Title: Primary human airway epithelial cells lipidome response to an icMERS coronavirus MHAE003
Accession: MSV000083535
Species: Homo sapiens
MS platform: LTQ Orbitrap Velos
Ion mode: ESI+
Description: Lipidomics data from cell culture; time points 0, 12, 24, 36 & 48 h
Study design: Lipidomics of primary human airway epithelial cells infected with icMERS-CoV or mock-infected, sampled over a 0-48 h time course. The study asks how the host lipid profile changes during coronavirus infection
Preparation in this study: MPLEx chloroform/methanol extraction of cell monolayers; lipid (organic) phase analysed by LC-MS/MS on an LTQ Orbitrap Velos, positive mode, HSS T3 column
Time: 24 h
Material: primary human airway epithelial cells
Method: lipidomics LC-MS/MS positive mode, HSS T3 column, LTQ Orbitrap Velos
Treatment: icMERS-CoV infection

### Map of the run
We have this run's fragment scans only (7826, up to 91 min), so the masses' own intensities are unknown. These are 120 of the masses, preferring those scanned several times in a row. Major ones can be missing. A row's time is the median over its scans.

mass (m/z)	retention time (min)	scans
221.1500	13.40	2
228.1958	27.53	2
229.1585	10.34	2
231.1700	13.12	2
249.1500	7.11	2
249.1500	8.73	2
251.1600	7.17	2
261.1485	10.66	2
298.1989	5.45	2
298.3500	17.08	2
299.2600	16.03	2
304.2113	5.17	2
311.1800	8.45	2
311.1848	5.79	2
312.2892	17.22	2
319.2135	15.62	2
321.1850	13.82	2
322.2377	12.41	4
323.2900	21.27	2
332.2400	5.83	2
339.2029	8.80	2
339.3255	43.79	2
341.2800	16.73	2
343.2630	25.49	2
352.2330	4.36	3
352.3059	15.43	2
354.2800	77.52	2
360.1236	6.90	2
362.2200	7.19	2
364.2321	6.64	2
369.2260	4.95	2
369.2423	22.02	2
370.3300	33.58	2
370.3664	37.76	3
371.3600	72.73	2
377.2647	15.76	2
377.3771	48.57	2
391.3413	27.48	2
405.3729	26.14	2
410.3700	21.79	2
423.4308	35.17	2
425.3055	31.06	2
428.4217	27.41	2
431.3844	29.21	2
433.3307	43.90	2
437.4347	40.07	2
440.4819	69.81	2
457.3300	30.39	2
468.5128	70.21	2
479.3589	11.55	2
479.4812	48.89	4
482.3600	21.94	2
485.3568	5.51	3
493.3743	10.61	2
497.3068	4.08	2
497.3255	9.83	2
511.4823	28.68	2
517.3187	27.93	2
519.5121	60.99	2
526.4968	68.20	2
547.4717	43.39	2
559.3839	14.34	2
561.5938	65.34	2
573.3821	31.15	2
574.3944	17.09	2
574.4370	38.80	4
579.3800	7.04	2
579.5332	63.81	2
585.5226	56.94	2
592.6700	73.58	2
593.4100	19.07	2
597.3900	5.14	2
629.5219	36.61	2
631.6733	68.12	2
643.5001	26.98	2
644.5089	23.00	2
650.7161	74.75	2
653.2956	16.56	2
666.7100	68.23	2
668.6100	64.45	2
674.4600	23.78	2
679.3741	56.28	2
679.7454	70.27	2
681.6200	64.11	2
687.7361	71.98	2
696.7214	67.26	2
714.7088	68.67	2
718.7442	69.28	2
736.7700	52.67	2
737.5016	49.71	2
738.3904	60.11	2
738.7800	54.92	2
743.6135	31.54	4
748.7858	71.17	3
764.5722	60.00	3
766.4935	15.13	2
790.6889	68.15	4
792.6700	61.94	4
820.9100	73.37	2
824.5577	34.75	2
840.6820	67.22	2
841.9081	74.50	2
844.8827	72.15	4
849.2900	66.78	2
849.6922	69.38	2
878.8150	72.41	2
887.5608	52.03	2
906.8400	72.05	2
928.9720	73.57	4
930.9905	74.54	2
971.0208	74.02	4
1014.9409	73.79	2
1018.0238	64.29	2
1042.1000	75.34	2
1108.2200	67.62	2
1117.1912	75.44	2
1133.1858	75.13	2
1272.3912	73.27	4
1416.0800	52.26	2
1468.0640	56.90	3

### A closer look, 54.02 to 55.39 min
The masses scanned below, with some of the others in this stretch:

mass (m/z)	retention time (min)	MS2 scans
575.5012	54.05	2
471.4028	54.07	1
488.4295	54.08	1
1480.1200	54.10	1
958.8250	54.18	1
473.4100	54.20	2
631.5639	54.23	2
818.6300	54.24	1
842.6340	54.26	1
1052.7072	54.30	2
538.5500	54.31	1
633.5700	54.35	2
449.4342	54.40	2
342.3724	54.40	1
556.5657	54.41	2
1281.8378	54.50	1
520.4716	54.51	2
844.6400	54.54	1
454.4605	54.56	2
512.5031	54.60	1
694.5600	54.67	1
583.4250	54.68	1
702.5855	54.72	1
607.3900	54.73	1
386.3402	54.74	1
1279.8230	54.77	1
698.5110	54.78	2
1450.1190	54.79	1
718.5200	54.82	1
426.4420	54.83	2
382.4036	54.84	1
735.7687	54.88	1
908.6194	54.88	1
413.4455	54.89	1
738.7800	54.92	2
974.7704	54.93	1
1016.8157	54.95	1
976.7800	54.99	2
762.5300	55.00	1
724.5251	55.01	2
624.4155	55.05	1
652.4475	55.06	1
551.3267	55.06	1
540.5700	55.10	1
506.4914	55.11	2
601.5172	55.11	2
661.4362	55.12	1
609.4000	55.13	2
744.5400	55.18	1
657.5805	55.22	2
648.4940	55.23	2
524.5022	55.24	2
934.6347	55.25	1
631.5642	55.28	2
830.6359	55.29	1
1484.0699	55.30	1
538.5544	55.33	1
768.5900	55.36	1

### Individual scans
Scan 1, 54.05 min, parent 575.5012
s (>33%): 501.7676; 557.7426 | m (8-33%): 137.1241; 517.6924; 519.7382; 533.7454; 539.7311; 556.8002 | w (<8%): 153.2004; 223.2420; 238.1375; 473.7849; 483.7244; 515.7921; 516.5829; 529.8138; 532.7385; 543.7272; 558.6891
Likely inorganic or metal-containing ion. (p = 0.65)

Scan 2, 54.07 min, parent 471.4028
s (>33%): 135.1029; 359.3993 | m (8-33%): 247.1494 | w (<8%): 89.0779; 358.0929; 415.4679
Tentative composition C28H55O5+. A better scan would help confirm this. Much of the strong signal is not assigned to this ion.

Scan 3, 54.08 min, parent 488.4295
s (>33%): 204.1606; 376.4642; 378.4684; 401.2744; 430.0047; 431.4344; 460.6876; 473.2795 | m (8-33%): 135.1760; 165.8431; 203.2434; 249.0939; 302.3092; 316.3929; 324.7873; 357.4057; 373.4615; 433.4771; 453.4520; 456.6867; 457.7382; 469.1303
Tentative composition C28H58NO5+. Another ion of the same compound would help confirm this.

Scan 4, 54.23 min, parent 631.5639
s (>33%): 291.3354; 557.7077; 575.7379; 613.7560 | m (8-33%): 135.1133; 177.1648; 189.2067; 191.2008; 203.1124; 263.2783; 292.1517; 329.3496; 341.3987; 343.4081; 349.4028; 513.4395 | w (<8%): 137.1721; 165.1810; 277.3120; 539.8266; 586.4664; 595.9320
Ion formula C41H75O4+; adduct and structure open. A better scan would help confirm this.

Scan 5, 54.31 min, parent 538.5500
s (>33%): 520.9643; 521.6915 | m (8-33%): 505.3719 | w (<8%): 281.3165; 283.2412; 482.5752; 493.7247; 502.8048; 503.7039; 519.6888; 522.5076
Likely inorganic or metal-containing ion. (p = 0.65)

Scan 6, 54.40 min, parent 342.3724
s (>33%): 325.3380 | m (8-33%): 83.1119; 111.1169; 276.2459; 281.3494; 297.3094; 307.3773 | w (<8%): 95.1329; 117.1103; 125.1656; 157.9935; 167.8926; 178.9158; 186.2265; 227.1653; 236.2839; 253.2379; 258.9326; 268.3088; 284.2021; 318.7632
Tentative composition C22H48NO+. A better scan would help confirm this. Much of the strong signal is not assigned to this ion.

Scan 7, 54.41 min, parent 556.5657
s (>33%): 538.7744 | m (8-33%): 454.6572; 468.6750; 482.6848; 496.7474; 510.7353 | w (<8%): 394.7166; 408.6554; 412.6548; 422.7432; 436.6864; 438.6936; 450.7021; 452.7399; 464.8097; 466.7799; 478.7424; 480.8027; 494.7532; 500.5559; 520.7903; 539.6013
Tentative composition C35H74NO3+. A better scan would help confirm this. Much of the strong signal is not assigned to this ion.

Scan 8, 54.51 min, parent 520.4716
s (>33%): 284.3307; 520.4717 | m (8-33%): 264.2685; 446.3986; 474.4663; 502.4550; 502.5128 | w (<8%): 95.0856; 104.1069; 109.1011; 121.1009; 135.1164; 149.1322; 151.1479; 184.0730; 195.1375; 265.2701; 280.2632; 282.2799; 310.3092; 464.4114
C33H62NO3+; most likely C33H61NO3 as [M+H]+. No structure assigned. (p = 0.85).
Fragment ions:
95.0856 C7H11+
109.1011 C8H13+
195.1375 C12H19O2+
264.2685 C18H34N+
280.2632 C18H34NO+
284.3307 C19H42N+
310.3092 C20H40NO+
446.3986 C29H52NO2+ loss of C4H10O
474.4663 C32H60NO+ loss of CH2O2
520.4717 C33H62NO3+ precursor

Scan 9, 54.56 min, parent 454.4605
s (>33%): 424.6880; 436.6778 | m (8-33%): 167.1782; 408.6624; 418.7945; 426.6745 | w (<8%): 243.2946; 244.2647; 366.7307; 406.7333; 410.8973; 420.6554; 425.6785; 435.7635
Ion formula C29H60NO2+; adduct and structure open. A better scan would help confirm this. Much of the strong signal is not assigned to this ion.

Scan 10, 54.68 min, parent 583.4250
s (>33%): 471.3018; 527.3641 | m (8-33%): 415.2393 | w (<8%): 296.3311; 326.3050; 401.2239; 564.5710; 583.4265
C37H60O3P+; most likely C37H59O3P as [M+H]+. No structure assigned. (p = 0.81).
Fragment ions:
415.2393 C25H36O3P+ loss of C12H24
471.3018 C29H44O3P+ loss of C8H16
527.3641 C33H52O3P+ loss of C4H8
583.4265 C37H60O3P+ precursor
Possible structures for C37H59O3P [M+H]+ (probability):
0.13 CCCCC(CC)COP1Oc2c(cc(C(C)(C)C)cc2C(C)(C)C)Cc2cc(C(C)(C)C)cc(C(C)(C)C)c2O1
0.11 CCCCCCCCOP1Oc2c(cc(C(C)(C)C)cc2C(C)(C)C)Cc2cc(C(C)(C)C)cc(C(C)(C)C)c2O1
0.03 CCCCCCCCOc1c(C(C)(C)C)cc(C(C)(C)C)c2c1Cc1cc(C(C)(C)C)cc(C(C)(C)C)c1OPO2
0.73 not listed

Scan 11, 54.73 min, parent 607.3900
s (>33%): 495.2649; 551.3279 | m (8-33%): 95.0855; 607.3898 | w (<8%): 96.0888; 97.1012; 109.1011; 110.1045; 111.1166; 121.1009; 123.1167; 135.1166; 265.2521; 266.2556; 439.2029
C38H56O4P+; most likely C38H55O4P as [M+H]+. No structure assigned. (p = 0.81).
Fragment ions:
95.0855 C7H11+
97.1012 C7H13+
109.1011 C8H13+
439.2029 C26H32O4P+ loss of C12H24
495.2649 C30H40O4P+ loss of C8H16
551.3279 C34H48O4P+ loss of C4H8
607.3898 C38H56O4P+ precursor
Possible structures for C38H55O4P [M+H]+ (probability):
0.15 CC(C)(C)c1ccc(OP(=O)(Oc2ccc(C(C)(C)C)cc2C(C)(C)C)Oc2ccc(C(C)(C)C)cc2C(C)(C)C)cc1 (in silico)
0.06 (2-tert-butylphenyl) bis(2,4-ditert-butylphenyl) phosphate, CC(C)(C)c1ccc(OP(=O)(Oc2ccccc2C(C)(C)C)Oc2ccc(C(C)(C)C)cc2C(C)(C)C)c(C(C)(C)C)c1
0.79 not listed

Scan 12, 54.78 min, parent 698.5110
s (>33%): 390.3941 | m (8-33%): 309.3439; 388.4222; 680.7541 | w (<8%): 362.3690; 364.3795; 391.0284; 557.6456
Ion formula C39H73NO7P+; adduct and structure open. A better scan would help confirm this.

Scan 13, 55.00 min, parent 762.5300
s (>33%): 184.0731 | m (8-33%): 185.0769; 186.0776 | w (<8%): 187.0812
C40H77NO10P+; most likely C40H76NO10P as [M+H]+. No structure assigned. (p = 0.97). Likely class: Glycerophospholipids.
Fragment ions:
184.0731 C5H15NO4P+

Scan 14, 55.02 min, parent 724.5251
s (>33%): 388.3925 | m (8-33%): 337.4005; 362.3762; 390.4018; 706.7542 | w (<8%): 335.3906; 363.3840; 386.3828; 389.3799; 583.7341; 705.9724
A weak lead: PE O-36:5, C41H74NO7P, [M+H]+. A better scan would help confirm this. (p = 0.51).
Fragment ions:
362.3762 C25H48N+
388.3925 C27H50N+

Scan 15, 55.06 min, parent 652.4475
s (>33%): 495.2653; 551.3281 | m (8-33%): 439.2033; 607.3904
Tentative formulas, best first: C40H63NO4P+ 0.10. Precursor loses C2H7N to 607.3904.

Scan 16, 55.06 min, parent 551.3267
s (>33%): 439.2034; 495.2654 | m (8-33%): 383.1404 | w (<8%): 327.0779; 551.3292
Tentatively bis(2,4-ditert-butylphenyl) phenyl phosphate, CC(C)(C)c1ccc(OP(=O)(Oc2ccccc2)Oc2ccc(C(C)(C)C)cc2C(C)(C)C)c(C(C)(C)C)c1 or a related isomer (C34H47O4P, [M+H]+). (p = 0.52).
Fragment ions:
383.1404 C22H24O4P+ loss of C12H24
439.2034 C26H32O4P+ loss of C8H16
495.2654 C30H40O4P+ loss of C4H8
551.3292 C34H48O4P+ precursor
Possible structures for C34H47O4P [M+H]+ (probability):
0.34 bis(2,4-ditert-butylphenyl) phenyl phosphate, CC(C)(C)c1ccc(OP(=O)(Oc2ccccc2)Oc2ccc(C(C)(C)C)cc2C(C)(C)C)c(C(C)(C)C)c1
0.66 not listed

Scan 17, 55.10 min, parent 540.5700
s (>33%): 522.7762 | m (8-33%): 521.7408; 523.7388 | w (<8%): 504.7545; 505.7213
Tentative composition C35H74NO2+. A better scan would help confirm this.

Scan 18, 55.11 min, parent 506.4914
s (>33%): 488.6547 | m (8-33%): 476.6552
Ion formula C33H64NO2+; adduct and structure open. A better scan would help confirm this. Much of the strong signal is not assigned to this ion.

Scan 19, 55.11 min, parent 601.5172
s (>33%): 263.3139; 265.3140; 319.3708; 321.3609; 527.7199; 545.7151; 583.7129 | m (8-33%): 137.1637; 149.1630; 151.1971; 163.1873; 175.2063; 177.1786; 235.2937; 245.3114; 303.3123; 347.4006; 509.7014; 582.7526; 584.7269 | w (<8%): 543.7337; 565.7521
Ion formula C39H69O4+; adduct and structure open. A better scan would help confirm this.

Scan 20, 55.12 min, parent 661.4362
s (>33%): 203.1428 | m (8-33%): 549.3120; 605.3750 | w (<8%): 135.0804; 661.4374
Tentative composition C42H62O4P+. (p = 0.66).
Fragment ions:
135.0804 C9H11O+
203.1428 C14H19O+
549.3120 C34H46O4P+ loss of C8H16
605.3750 C38H54O4P+ loss of C4H8
661.4374 C42H62O4P+ precursor
Possible structures for C42H61O4P [M+H]+ (probability):
0.43 Cc1cc(CCCOp2oc3c(C(C)(C)C)cc(C(C)(C)C)cc3c3cc(C(C)(C)C)cc(C(C)(C)C)c3o2)cc(C(C)(C)C)c1O
0.57 not listed

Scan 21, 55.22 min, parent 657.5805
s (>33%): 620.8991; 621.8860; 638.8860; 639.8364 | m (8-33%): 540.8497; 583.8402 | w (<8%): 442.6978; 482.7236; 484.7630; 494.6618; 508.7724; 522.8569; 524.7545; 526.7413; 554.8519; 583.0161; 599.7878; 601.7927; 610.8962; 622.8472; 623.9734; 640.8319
Likely inorganic or metal-containing ion. (p = 0.65)

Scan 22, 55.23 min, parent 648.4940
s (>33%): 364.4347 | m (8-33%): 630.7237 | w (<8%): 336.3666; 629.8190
Ion formula C35H71NO7P+; adduct and structure open. A better scan would help confirm this.

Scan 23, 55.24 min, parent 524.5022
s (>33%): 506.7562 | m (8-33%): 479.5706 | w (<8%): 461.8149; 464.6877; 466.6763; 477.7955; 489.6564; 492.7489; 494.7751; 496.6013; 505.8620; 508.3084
Likely inorganic or metal-containing ion. (p = 0.65)

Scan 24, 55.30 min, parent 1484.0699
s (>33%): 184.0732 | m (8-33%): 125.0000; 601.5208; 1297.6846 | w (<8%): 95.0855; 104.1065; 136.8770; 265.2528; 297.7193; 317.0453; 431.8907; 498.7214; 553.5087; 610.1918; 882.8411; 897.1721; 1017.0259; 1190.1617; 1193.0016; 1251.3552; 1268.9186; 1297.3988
Fragments with one fitting formula: 104.1065 C5H14NO+, 95.0855 C7H11+.

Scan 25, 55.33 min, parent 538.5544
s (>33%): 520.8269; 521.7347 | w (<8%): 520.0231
Tentative composition C35H72NO2+.

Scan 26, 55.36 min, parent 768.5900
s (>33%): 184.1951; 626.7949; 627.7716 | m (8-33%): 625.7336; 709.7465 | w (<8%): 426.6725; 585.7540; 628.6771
Tentative composition C44H83NO7P+. Much of the strong signal is not assigned to this ion.

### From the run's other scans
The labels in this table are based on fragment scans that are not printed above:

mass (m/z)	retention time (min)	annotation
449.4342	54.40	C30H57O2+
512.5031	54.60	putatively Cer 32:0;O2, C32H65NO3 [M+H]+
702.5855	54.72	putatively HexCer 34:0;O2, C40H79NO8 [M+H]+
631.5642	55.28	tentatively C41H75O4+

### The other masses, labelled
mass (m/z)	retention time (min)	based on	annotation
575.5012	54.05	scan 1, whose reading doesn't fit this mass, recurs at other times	no label (perhaps background, or a peak's tail)
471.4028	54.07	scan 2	tentatively C28H55O5+ (the spectrum may be mixed)
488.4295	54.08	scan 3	tentatively C28H58NO5+
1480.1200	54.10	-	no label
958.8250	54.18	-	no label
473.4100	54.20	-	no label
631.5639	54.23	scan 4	probably C41H75O4+
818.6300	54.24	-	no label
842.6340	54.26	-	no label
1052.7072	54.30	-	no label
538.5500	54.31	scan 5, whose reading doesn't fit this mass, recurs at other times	no label (perhaps background, or a peak's tail)
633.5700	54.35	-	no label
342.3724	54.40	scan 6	tentatively C22H48NO+ (the spectrum may be mixed)
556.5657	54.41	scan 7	tentatively C35H74NO3+ (the spectrum may be mixed)
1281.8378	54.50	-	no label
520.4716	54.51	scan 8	probably C33H61NO3 [M+H]+
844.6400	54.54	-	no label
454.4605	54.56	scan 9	probably C29H60NO2+ (the spectrum may be mixed)
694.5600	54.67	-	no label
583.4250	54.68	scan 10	probably C37H59O3P [M+H]+
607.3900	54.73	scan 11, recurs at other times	probably C38H55O4P [M+H]+ (perhaps background, or a peak's tail)
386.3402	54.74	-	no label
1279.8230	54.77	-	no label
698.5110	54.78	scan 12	probably C39H73NO7P+
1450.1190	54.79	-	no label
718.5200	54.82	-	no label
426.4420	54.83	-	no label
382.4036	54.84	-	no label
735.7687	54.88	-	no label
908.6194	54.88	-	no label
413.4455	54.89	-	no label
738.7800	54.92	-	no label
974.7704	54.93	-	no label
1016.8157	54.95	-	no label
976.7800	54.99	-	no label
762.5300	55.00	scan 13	probably C40H76NO10P [M+H]+
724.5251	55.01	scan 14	tentatively PE O-36:5, C41H74NO7P [M+H]+
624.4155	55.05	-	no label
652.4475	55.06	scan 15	no label
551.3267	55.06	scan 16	tentatively bis(2,4-ditert-butylphenyl) phenyl phosphate or an isomer, C34H47O4P [M+H]+, usually a lab contaminant
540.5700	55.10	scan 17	tentatively C35H74NO2+
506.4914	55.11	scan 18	probably C33H64NO2+ (the spectrum may be mixed)
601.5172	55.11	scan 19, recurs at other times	probably C39H69O4+ (perhaps background, or a peak's tail)
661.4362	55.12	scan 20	tentatively C42H62O4P+
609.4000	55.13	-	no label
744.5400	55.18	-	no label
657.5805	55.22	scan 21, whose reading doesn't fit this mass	no label
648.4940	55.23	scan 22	probably C35H71NO7P+
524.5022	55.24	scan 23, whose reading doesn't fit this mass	no label
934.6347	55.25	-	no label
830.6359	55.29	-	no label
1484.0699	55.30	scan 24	no label
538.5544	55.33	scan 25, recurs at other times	tentatively C35H72NO2+ (perhaps background, or a peak's tail)
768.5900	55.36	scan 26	tentatively C44H83NO7P+ (the spectrum may be mixed)